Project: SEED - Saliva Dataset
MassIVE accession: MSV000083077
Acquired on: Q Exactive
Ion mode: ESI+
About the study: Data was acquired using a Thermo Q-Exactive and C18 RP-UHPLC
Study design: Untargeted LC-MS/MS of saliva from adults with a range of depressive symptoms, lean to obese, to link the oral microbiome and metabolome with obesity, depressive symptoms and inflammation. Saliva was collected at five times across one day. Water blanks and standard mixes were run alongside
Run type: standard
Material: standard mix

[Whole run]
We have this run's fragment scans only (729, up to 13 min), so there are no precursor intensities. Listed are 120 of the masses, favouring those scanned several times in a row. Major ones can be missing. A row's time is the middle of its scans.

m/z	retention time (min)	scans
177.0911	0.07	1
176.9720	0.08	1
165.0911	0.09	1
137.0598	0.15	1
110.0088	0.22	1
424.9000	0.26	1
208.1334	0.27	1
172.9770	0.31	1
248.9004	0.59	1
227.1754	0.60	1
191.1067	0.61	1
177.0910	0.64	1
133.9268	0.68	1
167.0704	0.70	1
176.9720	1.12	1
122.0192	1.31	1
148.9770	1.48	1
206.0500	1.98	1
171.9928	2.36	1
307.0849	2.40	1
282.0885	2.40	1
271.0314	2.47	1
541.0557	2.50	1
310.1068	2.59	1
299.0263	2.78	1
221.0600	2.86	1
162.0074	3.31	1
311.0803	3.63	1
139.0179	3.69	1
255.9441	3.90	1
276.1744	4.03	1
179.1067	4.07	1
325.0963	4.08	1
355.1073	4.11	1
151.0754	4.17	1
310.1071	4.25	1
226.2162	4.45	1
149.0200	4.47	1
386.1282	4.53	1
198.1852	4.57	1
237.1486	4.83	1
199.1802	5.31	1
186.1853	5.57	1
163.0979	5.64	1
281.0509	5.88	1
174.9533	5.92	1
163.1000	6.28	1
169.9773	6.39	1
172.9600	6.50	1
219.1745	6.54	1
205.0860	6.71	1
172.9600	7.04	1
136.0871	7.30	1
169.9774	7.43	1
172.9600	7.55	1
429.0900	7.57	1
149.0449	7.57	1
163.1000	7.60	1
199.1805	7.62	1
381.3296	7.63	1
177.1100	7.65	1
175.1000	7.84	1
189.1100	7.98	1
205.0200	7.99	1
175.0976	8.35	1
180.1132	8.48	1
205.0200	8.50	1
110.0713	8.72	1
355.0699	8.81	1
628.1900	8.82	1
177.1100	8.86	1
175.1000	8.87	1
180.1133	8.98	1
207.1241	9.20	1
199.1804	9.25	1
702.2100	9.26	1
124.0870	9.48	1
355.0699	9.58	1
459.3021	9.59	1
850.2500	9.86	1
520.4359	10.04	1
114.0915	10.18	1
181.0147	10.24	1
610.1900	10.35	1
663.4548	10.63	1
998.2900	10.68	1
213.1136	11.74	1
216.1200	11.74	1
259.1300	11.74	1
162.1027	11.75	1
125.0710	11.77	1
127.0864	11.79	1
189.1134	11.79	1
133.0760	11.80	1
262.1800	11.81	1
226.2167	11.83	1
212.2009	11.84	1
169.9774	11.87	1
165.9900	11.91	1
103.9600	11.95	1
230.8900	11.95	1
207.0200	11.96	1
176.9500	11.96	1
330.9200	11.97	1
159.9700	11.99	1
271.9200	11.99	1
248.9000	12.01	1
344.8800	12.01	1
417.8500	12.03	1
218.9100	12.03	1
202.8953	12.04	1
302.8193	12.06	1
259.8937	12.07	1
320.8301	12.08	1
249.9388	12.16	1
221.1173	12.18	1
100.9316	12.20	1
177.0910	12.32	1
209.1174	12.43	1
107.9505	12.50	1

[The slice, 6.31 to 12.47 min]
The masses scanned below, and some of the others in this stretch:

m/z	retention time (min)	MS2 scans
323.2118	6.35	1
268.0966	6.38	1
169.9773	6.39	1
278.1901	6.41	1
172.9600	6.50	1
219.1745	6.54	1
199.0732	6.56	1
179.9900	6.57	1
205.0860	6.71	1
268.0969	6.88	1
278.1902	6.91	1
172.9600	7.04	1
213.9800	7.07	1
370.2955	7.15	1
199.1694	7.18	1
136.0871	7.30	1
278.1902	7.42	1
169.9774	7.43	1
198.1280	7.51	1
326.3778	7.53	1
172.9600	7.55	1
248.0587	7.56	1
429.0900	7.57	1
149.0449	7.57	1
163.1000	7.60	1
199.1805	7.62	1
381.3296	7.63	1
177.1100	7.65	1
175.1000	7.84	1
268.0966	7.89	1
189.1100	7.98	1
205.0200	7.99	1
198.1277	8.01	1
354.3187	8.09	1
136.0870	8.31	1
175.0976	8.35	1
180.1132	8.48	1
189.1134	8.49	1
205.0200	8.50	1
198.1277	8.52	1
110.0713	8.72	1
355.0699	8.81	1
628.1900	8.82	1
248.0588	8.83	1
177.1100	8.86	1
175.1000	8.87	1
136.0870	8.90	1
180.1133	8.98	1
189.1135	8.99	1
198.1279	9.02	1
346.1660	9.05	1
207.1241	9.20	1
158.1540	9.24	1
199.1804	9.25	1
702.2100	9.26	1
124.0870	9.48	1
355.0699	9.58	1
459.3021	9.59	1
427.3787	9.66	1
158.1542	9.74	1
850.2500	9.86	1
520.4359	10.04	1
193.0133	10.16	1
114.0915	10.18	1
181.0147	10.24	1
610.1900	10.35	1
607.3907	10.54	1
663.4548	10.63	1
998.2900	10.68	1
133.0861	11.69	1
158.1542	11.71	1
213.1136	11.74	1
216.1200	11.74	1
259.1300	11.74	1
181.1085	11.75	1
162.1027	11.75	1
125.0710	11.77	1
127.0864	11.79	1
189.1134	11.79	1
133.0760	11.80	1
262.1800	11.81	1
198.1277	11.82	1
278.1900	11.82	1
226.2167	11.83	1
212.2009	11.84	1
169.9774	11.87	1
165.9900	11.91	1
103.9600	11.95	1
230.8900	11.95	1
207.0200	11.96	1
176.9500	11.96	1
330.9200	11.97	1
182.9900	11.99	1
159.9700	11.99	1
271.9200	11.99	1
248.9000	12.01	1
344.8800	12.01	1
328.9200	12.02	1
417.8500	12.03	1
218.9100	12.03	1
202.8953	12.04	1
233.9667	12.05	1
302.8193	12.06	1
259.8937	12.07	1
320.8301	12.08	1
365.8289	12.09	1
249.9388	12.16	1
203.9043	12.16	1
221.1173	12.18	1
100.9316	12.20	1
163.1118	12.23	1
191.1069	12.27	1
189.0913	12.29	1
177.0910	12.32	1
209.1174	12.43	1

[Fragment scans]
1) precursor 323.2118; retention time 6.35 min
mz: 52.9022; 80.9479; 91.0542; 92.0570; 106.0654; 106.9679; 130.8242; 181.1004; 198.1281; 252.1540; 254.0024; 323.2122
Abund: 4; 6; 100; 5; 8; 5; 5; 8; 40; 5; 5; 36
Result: Ion C21H27N2O+, likely [M+H]+ of C21H26N2O; structure open. Confidence 0.97. Likely class: Benzene and substituted derivatives.
Ranked candidates for C21H26N2O [M+H]+:
3-Cyclohexyl-1,1-dibenzylurea, O=C(NC1CCCCC1)N(Cc1ccccc1)Cc1ccccc1 (34%)
not listed (66%)
Assigned peaks:
m/z 91.0542 C7H7+
m/z 106.0654 C7H8N+
m/z 181.1004 C14H13+
m/z 198.1281 C14H16N+
m/z 323.2122 C21H27N2O+ (precursor)

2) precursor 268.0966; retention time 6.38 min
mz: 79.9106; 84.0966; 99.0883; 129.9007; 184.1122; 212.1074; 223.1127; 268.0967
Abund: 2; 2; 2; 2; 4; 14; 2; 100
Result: The ion is C16H14NO3+. Confidence 0.99. Likely class: Coumarins and derivatives.
Assigned peaks:
m/z 184.1122 C13H14N+
m/z 212.1074 C14H14NO+
m/z 268.0967 C16H14NO3+ (precursor)

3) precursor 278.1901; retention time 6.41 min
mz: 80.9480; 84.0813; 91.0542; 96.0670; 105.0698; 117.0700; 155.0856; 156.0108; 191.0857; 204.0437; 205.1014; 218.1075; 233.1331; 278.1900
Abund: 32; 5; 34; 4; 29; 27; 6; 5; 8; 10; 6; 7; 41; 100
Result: The ion is C20H24N+. Confidence 1.00. Likely class: Dibenzocycloheptenes.
Assigned peaks:
m/z 84.0813 C5H10N+
m/z 91.0542 C7H7+
m/z 105.0698 C8H9+
m/z 117.0700 C9H9+
m/z 155.0856 C12H11+
m/z 191.0857 C15H11+
m/z 205.1014 C16H13+
m/z 218.1075 C17H14+•
m/z 233.1331 C18H17+
m/z 278.1900 C20H24N+ (precursor)

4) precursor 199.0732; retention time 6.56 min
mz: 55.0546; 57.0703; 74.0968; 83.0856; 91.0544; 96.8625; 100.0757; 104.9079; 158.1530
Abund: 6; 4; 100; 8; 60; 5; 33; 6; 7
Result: The ion is C11H12NaO2+. This ion alone may not settle the call. Some main peaks are unassigned, so the spectrum may be mixed.

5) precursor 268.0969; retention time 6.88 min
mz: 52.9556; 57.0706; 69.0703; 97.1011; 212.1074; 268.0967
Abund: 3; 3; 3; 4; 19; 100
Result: The ion is C16H14NO3+. Confidence 0.99.
Assigned peaks:
m/z 212.1074 C14H14NO+
m/z 268.0967 C16H14NO3+ (precursor)

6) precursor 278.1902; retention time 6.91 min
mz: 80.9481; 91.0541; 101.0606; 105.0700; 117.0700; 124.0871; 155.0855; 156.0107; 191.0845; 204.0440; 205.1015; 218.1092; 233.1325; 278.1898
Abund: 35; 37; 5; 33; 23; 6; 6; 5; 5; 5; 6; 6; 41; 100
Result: The ion is C20H24N+. Confidence 1.00. Likely class: Dibenzocycloheptenes.
Assigned peaks:
m/z 91.0541 C7H7+
m/z 105.0700 C8H9+
m/z 117.0700 C9H9+
m/z 155.0855 C12H11+
m/z 191.0845 C15H11+
m/z 205.1015 C16H13+
m/z 218.1092 C17H14+•
m/z 233.1325 C18H17+
m/z 278.1898 C20H24N+ (precursor)

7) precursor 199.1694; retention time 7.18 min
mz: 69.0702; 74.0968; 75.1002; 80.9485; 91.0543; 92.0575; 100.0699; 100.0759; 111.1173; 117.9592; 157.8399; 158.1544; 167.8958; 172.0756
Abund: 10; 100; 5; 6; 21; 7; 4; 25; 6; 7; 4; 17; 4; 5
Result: Ion C12H23O2+, likely [M+H]+ of C12H22O2; structure open. Some main peaks are unassigned, so the spectrum may be mixed.

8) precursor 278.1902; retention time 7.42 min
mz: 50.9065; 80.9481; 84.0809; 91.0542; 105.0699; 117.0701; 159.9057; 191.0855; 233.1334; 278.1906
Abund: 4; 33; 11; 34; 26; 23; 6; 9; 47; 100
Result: The ion is C20H24N+. Confidence 1.00. Likely class: Dibenzocycloheptenes.
Assigned peaks:
m/z 84.0809 C5H10N+
m/z 91.0542 C7H7+
m/z 105.0699 C8H9+
m/z 117.0701 C9H9+
m/z 191.0855 C15H11+
m/z 233.1334 C18H17+
m/z 278.1906 C20H24N+ (precursor)

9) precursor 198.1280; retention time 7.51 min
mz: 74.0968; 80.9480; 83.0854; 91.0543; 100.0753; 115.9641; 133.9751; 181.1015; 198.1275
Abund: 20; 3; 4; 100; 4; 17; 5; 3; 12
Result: The ion is C14H16N+. Confidence 0.97. Likely class: Benzene and substituted derivatives.
Assigned peaks:
m/z 91.0543 C7H7+
m/z 198.1275 C14H16N+ (precursor)

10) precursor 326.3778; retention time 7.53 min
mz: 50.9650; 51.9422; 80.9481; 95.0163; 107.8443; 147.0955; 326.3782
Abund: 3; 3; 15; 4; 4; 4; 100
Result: Best ion formula, uncertain: C22H48N+.

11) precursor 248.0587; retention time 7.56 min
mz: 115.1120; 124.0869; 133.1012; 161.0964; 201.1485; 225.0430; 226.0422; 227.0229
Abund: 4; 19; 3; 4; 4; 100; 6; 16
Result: Reads as siloxane background ion. Confidence 0.95.

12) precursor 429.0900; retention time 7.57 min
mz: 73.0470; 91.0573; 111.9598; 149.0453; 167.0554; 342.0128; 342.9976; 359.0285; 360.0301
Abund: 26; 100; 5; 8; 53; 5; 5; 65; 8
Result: Reads as siloxane background ion. Confidence 0.95.

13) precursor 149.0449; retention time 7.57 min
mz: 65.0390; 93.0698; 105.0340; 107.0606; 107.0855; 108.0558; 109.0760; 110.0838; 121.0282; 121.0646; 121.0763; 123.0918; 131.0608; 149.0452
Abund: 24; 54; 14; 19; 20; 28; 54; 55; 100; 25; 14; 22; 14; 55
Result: Unassigned.

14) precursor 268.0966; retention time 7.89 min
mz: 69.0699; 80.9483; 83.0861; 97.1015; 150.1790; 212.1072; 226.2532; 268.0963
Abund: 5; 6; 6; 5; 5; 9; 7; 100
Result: Best ion formula, uncertain: C16H14NO3+. This scan alone may not settle the call.

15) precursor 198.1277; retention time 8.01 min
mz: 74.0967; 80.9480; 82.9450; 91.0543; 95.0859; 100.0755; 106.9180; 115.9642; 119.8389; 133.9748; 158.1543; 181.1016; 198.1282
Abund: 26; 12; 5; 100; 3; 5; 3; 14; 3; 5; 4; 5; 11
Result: The ion is C14H16N+. Confidence 1.00. Likely class: Benzene and substituted derivatives.
Assigned peaks:
m/z 91.0543 C7H7+
m/z 181.1016 C14H13+
m/z 198.1282 C14H16N+ (precursor)

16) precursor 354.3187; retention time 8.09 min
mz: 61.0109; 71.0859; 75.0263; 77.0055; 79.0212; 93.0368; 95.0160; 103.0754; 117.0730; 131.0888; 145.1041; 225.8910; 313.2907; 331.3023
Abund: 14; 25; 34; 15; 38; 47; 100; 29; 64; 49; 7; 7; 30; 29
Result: Low-mass fragments fit 71.0859 C5H11+.

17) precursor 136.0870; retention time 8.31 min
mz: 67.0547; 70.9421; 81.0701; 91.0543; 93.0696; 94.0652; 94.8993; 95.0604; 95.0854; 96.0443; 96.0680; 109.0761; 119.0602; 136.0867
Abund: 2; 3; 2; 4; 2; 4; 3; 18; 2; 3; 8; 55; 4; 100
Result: The ion is C7H10N3+. Confidence 1.00.
Assigned peaks:
m/z 94.0652 C6H8N+
m/z 95.0604 C5H7N2+
m/z 109.0761 C6H9N2+
m/z 119.0602 C7H7N2+
m/z 136.0867 C7H10N3+ (precursor)

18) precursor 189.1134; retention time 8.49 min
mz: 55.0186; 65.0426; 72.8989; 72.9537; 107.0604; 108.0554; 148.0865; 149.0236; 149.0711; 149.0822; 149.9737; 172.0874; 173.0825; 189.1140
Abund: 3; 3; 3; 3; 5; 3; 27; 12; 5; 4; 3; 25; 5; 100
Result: The ion is C10H13N4+. Confidence 0.99.
Assigned peaks:
m/z 107.0604 C6H7N2+
m/z 108.0554 C5H6N3+
m/z 148.0865 C8H10N3+
m/z 149.0822 C7H9N4+
m/z 172.0874 C10H10N3+
m/z 173.0825 C9H9N4+
m/z 189.1140 C10H13N4+ (precursor)

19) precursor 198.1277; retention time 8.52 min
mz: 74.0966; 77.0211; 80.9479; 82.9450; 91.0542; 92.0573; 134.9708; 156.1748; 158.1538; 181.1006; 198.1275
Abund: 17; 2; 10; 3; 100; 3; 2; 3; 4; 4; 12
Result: The ion is C14H16N+. Confidence 1.00. Likely class: Benzene and substituted derivatives.
Assigned peaks:
m/z 91.0542 C7H7+
m/z 181.1006 C14H13+
m/z 198.1275 C14H16N+ (precursor)

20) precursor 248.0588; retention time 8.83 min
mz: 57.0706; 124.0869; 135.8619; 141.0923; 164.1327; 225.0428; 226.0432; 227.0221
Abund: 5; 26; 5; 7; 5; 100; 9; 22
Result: Reads as siloxane background ion. Confidence 0.95.

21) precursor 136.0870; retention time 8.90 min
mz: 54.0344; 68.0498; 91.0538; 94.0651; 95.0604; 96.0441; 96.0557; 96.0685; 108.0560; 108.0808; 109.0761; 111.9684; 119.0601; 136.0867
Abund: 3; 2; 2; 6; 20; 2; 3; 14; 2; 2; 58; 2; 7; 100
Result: The ion is C7H10N3+. Confidence 1.00.
Assigned peaks:
m/z 54.0344 C3H4N+
m/z 94.0651 C6H8N+
m/z 95.0604 C5H7N2+
m/z 96.0557 C4H6N3+
m/z 109.0761 C6H9N2+
m/z 119.0601 C7H7N2+
m/z 136.0867 C7H10N3+ (precursor)

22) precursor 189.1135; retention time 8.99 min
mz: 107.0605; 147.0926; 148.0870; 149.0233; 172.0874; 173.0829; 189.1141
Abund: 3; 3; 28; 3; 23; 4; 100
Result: The ion is C10H13N4+. Confidence 1.00.
Assigned peaks:
m/z 107.0605 C6H7N2+
m/z 147.0926 C9H11N2+
m/z 148.0870 C8H10N3+
m/z 172.0874 C10H10N3+
m/z 173.0829 C9H9N4+
m/z 189.1141 C10H13N4+ (precursor)

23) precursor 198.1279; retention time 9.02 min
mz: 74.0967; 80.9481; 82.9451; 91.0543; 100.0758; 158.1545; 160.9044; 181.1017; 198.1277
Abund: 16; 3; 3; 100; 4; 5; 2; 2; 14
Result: The ion is C14H16N+. Confidence 1.00. Likely class: Benzene and substituted derivatives.
Assigned peaks:
m/z 91.0543 C7H7+
m/z 198.1277 C14H16N+ (precursor)

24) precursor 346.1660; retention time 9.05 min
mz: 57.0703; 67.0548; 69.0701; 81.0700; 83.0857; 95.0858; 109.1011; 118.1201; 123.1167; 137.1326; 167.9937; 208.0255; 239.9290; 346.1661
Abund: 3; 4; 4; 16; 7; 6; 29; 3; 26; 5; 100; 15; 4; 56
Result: Best ion formula, uncertain: C19H24NO5+. This spectrum alone may not be enough to confirm it. Confidence 0.54.
Assigned peaks:
m/z 67.0548 C5H7+
m/z 69.0701 C5H9+
m/z 81.0700 C6H9+
m/z 83.0857 C6H11+
m/z 95.0858 C7H11+
m/z 109.1011 C8H13+
m/z 123.1167 C9H15+
m/z 137.1326 C10H17+
m/z 208.0255 C9H6NO5+
m/z 346.1661 C19H24NO5+ (precursor)

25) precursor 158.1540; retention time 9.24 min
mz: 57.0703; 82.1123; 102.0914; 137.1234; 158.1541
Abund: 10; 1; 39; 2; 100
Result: The ion is C9H20NO+. Possibly formed in the source. Confidence 0.99.
Assigned peaks:
m/z 57.0703 C4H9+
m/z 102.0914 C5H12NO+
m/z 158.1541 C9H20NO+ (precursor)

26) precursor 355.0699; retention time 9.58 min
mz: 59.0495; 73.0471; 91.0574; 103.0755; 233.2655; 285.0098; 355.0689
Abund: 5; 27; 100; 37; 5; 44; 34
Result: Reads as siloxane background ion. Confidence 0.95.

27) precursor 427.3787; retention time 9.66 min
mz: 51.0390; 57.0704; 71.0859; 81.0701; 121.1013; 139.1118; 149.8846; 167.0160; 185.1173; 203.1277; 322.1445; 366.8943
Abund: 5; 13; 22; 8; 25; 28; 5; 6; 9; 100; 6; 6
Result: Ion C26H51O4+, likely [M+H]+ of C26H50O4; structure open. Confidence 0.99. Likely class: Fatty Acyls.
Assigned peaks:
m/z 57.0704 C4H9+
m/z 71.0859 C5H11+
m/z 81.0701 C6H9+
m/z 121.1013 C9H13+
m/z 139.1118 C9H15O+
m/z 185.1173 C10H17O3+
m/z 203.1277 C10H19O4+

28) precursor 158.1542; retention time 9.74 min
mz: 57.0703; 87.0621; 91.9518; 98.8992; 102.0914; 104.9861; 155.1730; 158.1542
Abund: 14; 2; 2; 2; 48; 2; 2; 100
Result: Ion C9H20NO+, likely [M+H]+ of C9H19NO; structure open. Confidence 0.96.
Ranked candidates for C9H19NO [M+H]+:
N,N-dibutylformamide, CCCCN(C=O)CCCC (49%)
N-tert-butyl-2,2-dimethylpropanamide, CC(C)(C)NC(=O)C(C)(C)C (7%)
not listed (44%)
Assigned peaks:
m/z 57.0703 C4H9+
m/z 102.0914 C5H12NO+
m/z 158.1542 C9H20NO+ (precursor)

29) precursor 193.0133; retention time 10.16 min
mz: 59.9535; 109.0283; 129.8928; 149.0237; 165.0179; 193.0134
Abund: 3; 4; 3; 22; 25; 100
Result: Ion C9H5O5+, likely [M+H]+ of C9H4O5; structure open. Confidence 0.95.
Ranked candidates for C9H4O5 [M+H]+:
Trimellitic anhydride, O=C(O)c1ccc2c(c1)C(=O)OC2=O (21%)
not listed (79%)
Assigned peaks:
m/z 109.0283 C6H5O2+
m/z 149.0237 C8H5O3+
m/z 165.0179 C8H5O4+
m/z 193.0134 C9H5O5+ (precursor)

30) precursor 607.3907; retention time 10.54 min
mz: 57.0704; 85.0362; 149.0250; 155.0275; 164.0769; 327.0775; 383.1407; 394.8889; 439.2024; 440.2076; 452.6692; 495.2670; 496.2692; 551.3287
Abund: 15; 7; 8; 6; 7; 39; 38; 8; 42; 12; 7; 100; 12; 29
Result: Ion C38H56O4P+, likely [M+H]+ of C38H55O4P; structure open. Confidence 0.94. Likely class: Organic phosphoric acids and derivatives.
Ranked candidates for C38H55O4P [M+H]+:
CC(C)(C)c1ccc(OP(=O)(Oc2ccc(C(C)(C)C)cc2C(C)(C)C)Oc2ccc(C(C)(C)C)cc2C(C)(C)C)cc1 (in silico) (15%)
(2-tert-butylphenyl) bis(2,4-ditert-butylphenyl) phosphate, CC(C)(C)c1ccc(OP(=O)(Oc2ccccc2C(C)(C)C)Oc2ccc(C(C)(C)C)cc2C(C)(C)C)c(C(C)(C)C)c1 (14%)
not listed (71%)
Assigned peaks:
m/z 57.0704 C4H9+
m/z 327.0775 C18H16O4P+
m/z 383.1407 C22H24O4P+
m/z 439.2024 C26H32O4P+
m/z 495.2670 C30H40O4P+
m/z 551.3287 C34H48O4P+

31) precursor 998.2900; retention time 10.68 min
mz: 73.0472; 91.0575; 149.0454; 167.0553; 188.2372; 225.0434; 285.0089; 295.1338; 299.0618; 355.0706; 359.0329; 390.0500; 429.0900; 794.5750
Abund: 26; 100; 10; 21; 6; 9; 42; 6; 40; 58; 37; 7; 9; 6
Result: Reads as siloxane background ion. Confidence 0.95.

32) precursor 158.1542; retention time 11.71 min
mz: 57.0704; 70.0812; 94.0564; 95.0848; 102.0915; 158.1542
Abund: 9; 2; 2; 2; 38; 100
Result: Ion C9H20NO+, likely [M+H]+ of C9H19NO; structure open. Confidence 0.93.
Ranked candidates for C9H19NO [M+H]+:
N,N-dibutylformamide, CCCCN(C=O)CCCC (42%)
N-tert-butyl-2,2-dimethylpropanamide, CC(C)(C)NC(=O)C(C)(C)C (9%)
not listed (49%)
Assigned peaks:
m/z 57.0704 C4H9+
m/z 95.0848 C7H11+
m/z 102.0915 C5H12NO+
m/z 158.1542 C9H20NO+ (precursor)

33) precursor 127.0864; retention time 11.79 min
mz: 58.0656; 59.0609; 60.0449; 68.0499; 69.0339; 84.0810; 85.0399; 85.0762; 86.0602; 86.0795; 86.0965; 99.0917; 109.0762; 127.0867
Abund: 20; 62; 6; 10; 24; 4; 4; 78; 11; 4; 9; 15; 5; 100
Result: Ion C6H11N2O+, likely [M+H]+ of C6H10N2O; structure open. Confidence 0.88.
Ranked candidates for C6H10N2O [M+H]+:
CC=CC(=O)NC(C)=N (in silico) (8%)
2,6-dimethyl-4,5-dihydropyrimidin-4-ol, CC1=NC(C)=NC(O)C1 (6%)
2-methyl-1,4,5,6-tetrahydro-1,3-diazepin-7-one, CC1=NCCCC(=O)N1 (5%)
N-(methyliminomethyl)but-2-enamide, CC=CC(=O)NC=NC (5%)
not listed (76%)
Assigned peaks:
m/z 58.0656 C3H8N+
m/z 59.0609 C2H7N2+
m/z 60.0449 C2H6NO+
m/z 68.0499 C4H6N+
m/z 69.0339 C4H5O+
m/z 84.0810 C5H10N+
m/z 85.0399 C3H5N2O+
m/z 85.0762 C4H9N2+
m/z 86.0602 C4H8NO+
m/z 99.0917 C5H11N2+
m/z 109.0762 C6H9N2+
m/z 127.0867 C6H11N2O+ (precursor)

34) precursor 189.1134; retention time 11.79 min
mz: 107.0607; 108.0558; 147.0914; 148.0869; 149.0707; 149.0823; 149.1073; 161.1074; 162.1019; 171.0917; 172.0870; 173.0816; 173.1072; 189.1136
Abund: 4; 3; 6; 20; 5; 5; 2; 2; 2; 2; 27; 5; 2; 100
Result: The ion is C10H13N4+. Possibly formed in the source. Confidence 1.00.
Assigned peaks:
m/z 107.0607 C6H7N2+
m/z 108.0558 C5H6N3+
m/z 147.0914 C9H11N2+
m/z 148.0869 C8H10N3+
m/z 149.0823 C7H9N4+
m/z 149.1073 C9H13N2+
m/z 162.1019 C9H12N3+
m/z 172.0870 C10H10N3+
m/z 173.0816 C9H9N4+
m/z 189.1136 C10H13N4+ (precursor)

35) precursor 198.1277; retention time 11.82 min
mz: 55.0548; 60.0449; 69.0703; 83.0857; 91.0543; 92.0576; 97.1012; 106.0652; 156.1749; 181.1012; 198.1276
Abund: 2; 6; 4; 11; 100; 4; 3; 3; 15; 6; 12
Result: The ion is C14H16N+. Confidence 1.00. Likely class: Benzene and substituted derivatives.
Assigned peaks:
m/z 83.0857 C6H11+
m/z 91.0543 C7H7+
m/z 181.1012 C14H13+
m/z 198.1276 C14H16N+ (precursor)

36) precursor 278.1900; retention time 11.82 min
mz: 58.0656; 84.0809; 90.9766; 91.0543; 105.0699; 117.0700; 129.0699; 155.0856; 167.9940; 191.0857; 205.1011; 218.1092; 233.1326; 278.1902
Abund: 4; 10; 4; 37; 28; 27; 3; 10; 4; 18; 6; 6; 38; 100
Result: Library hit: Amitriptyline; C20H23N; [M+H]+; CN(C)CCC=C1c2ccccc2CCc2ccccc21. Compound class: Dibenzocycloheptenes.
Assigned peaks:
m/z 58.0656 C3H8N+ dimethyliminium
m/z 84.0809 C5H10N+
m/z 91.0543 C7H7+ benzyl/tropylium
m/z 105.0699 C8H9+
m/z 117.0700 C9H9+
m/z 129.0699 C10H9+
m/z 155.0856 C12H11+
m/z 191.0857 C15H11+
m/z 205.1011 C16H13+
m/z 218.1092 C17H14+•
m/z 233.1326 C18H17+
m/z 278.1902 C20H24N+ (precursor)

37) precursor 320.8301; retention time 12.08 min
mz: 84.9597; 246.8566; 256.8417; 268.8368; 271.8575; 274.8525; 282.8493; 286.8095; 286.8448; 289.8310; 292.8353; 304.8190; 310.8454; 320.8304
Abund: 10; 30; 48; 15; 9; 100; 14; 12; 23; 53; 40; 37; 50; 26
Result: Reads as inorganic or metal-containing ion. Confidence 0.80.

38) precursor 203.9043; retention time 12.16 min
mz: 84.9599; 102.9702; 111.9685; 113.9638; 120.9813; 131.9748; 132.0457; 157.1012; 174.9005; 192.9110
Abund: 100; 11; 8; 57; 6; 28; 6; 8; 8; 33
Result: Reads as inorganic or metal-containing ion. Confidence 0.80.

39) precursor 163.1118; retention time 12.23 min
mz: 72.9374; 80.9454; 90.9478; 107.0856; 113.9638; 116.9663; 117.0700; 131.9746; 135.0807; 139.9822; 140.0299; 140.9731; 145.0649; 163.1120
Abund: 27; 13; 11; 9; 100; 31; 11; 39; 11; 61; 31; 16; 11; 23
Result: Best ion formula, uncertain: C11H15O+. This spectrum alone may not be enough to confirm it. Some main peaks are unassigned, so the spectrum may be mixed.

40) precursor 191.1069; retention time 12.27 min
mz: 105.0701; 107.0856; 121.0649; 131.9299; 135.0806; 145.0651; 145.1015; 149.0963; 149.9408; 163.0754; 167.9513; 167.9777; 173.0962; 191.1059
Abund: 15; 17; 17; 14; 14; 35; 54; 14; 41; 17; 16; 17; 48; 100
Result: The ion is C12H15O2+. Confidence 1.00.
Ranked candidates for C12H14O2 [M+H]+:
CCC=Cc1oc(O)c2c1CCC=C2 (35%)
12-oxatetracyclo[7.2.1.15,8.01,5]tridec-10-en-13-one, O=C1C2CCC13CCCC31C=CC2O1 (9%)
not listed (56%)
Assigned peaks:
m/z 105.0701 C8H9+
m/z 107.0856 C8H11+
m/z 121.0649 C8H9O+
m/z 135.0806 C9H11O+
m/z 145.0651 C10H9O+
m/z 145.1015 C11H13+
m/z 149.0963 C10H13O+
m/z 163.0754 C10H11O2+
m/z 173.0962 C12H13O+
m/z 191.1059 C12H15O2+ (precursor)

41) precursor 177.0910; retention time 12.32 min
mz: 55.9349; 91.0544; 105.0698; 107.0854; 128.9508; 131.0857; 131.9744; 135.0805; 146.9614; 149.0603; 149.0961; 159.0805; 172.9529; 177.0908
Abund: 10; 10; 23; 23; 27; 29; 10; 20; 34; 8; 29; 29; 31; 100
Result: The ion is C11H13O2+. Confidence 0.99.
Assigned peaks:
m/z 91.0544 C7H7+
m/z 105.0698 C8H9+
m/z 107.0854 C8H11+
m/z 131.0857 C10H11+
m/z 135.0805 C9H11O+
m/z 149.0603 C9H9O2+
m/z 149.0961 C10H13O+
m/z 159.0805 C11H11O+
m/z 177.0908 C11H13O2+ (precursor)

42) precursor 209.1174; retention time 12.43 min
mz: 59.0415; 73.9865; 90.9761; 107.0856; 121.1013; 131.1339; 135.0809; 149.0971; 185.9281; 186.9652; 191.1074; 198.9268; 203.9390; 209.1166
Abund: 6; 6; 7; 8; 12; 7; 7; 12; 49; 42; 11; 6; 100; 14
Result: Best ion formula, uncertain: C12H17O3+. Some main peaks are unassigned, so the spectrum may be mixed.

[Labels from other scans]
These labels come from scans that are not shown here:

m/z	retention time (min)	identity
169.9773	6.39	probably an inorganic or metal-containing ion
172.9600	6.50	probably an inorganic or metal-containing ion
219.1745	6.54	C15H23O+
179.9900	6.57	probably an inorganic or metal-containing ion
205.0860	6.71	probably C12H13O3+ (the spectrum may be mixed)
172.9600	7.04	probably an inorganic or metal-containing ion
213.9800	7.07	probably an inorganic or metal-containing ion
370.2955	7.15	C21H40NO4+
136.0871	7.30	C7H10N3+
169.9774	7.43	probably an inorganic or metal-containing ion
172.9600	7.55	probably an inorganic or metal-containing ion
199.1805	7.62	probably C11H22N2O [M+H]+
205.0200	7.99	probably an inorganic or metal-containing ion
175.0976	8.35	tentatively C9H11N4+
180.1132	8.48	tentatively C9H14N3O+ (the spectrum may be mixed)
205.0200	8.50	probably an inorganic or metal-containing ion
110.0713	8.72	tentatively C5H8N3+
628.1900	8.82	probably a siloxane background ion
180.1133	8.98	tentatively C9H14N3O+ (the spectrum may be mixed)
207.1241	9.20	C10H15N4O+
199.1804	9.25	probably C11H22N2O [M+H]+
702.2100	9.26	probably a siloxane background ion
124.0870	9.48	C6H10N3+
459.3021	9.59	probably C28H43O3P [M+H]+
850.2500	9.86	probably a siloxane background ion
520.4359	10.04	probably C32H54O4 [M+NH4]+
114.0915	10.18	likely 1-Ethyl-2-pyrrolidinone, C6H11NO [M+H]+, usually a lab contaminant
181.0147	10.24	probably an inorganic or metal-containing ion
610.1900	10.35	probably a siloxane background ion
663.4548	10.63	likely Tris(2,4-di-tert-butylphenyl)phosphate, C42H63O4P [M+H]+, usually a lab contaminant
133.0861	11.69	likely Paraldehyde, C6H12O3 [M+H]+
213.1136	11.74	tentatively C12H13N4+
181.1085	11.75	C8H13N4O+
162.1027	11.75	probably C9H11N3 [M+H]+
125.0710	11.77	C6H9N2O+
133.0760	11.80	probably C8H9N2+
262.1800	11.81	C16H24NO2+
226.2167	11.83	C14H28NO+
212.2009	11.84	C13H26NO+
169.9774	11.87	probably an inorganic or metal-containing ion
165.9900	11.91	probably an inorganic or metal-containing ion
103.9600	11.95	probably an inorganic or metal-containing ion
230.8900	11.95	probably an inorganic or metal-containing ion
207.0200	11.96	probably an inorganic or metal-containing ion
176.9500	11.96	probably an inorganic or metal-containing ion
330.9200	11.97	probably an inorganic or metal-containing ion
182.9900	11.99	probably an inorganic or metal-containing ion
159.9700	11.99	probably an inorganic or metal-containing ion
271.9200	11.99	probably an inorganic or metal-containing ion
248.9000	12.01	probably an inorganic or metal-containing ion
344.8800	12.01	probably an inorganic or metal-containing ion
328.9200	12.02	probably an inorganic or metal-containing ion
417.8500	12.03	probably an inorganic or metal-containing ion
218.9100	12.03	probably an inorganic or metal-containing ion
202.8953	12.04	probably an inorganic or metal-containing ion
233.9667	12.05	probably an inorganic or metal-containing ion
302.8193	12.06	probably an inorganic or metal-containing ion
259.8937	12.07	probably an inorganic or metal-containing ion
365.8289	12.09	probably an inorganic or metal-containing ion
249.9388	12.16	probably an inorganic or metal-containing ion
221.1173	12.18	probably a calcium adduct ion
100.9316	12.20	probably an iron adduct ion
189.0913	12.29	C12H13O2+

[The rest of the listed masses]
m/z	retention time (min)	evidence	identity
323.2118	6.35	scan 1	probably C21H26N2O [M+H]+
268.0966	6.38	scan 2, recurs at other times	C16H14NO3+ (perhaps background, or a peak's tail)
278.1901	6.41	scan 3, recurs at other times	C20H24N+ (perhaps background, or a peak's tail)
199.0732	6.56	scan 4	probably C11H12NaO2+ (the spectrum may be mixed)
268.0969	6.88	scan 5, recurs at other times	C16H14NO3+ (perhaps background, or a peak's tail)
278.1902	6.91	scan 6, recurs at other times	C20H24N+ (perhaps background, or a peak's tail)
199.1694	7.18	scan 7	probably C12H22O2 [M+H]+ (the spectrum may be mixed)
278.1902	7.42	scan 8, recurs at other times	C20H24N+ (perhaps background, or a peak's tail)
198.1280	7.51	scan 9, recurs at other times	C14H16N+ (perhaps background, or a peak's tail)
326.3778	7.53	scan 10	tentatively C22H48N+
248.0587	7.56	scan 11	probably a siloxane background ion
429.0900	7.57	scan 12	probably a siloxane background ion
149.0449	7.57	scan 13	not assigned
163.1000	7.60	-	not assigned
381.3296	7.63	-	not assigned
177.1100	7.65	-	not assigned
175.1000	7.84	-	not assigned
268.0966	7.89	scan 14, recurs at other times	tentatively C16H14NO3+ (perhaps background, or a peak's tail)
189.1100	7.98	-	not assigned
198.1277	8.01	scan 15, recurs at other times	C14H16N+ (perhaps background, or a peak's tail)
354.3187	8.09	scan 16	not assigned
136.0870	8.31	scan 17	C7H10N3+
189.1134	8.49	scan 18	C10H13N4+
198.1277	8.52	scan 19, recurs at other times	C14H16N+ (perhaps background, or a peak's tail)
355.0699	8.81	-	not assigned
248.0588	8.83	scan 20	probably a siloxane background ion
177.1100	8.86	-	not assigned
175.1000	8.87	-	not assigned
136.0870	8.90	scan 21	C7H10N3+
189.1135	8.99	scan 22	C10H13N4+
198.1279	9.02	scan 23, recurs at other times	C14H16N+ (perhaps background, or a peak's tail)
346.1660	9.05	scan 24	tentatively C19H24NO5+
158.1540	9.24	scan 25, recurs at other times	C9H20NO+ (perhaps background, or a peak's tail)
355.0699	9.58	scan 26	probably a siloxane background ion
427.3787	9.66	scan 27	probably C26H50O4 [M+H]+
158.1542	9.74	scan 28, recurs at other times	probably C9H19NO [M+H]+ (perhaps background, or a peak's tail)
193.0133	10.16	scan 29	probably C9H4O5 [M+H]+
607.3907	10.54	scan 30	probably C38H55O4P [M+H]+
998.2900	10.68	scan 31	probably a siloxane background ion
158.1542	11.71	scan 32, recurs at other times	probably C9H19NO [M+H]+ (perhaps background, or a peak's tail)
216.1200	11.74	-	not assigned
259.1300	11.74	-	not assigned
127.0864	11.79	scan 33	probably C6H10N2O [M+H]+
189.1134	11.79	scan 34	C10H13N4+
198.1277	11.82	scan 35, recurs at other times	C14H16N+ (perhaps background, or a peak's tail)
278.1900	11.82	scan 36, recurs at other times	putatively Amitriptyline, C20H23N [M+H]+ (perhaps background, or a peak's tail)
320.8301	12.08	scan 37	probably an inorganic or metal-containing ion
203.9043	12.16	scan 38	probably an inorganic or metal-containing ion
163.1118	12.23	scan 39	tentatively C11H15O+ (the spectrum may be mixed)
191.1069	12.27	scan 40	C12H15O2+
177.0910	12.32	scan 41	C11H13O2+
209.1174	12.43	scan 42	tentatively C12H17O3+ (the spectrum may be mixed)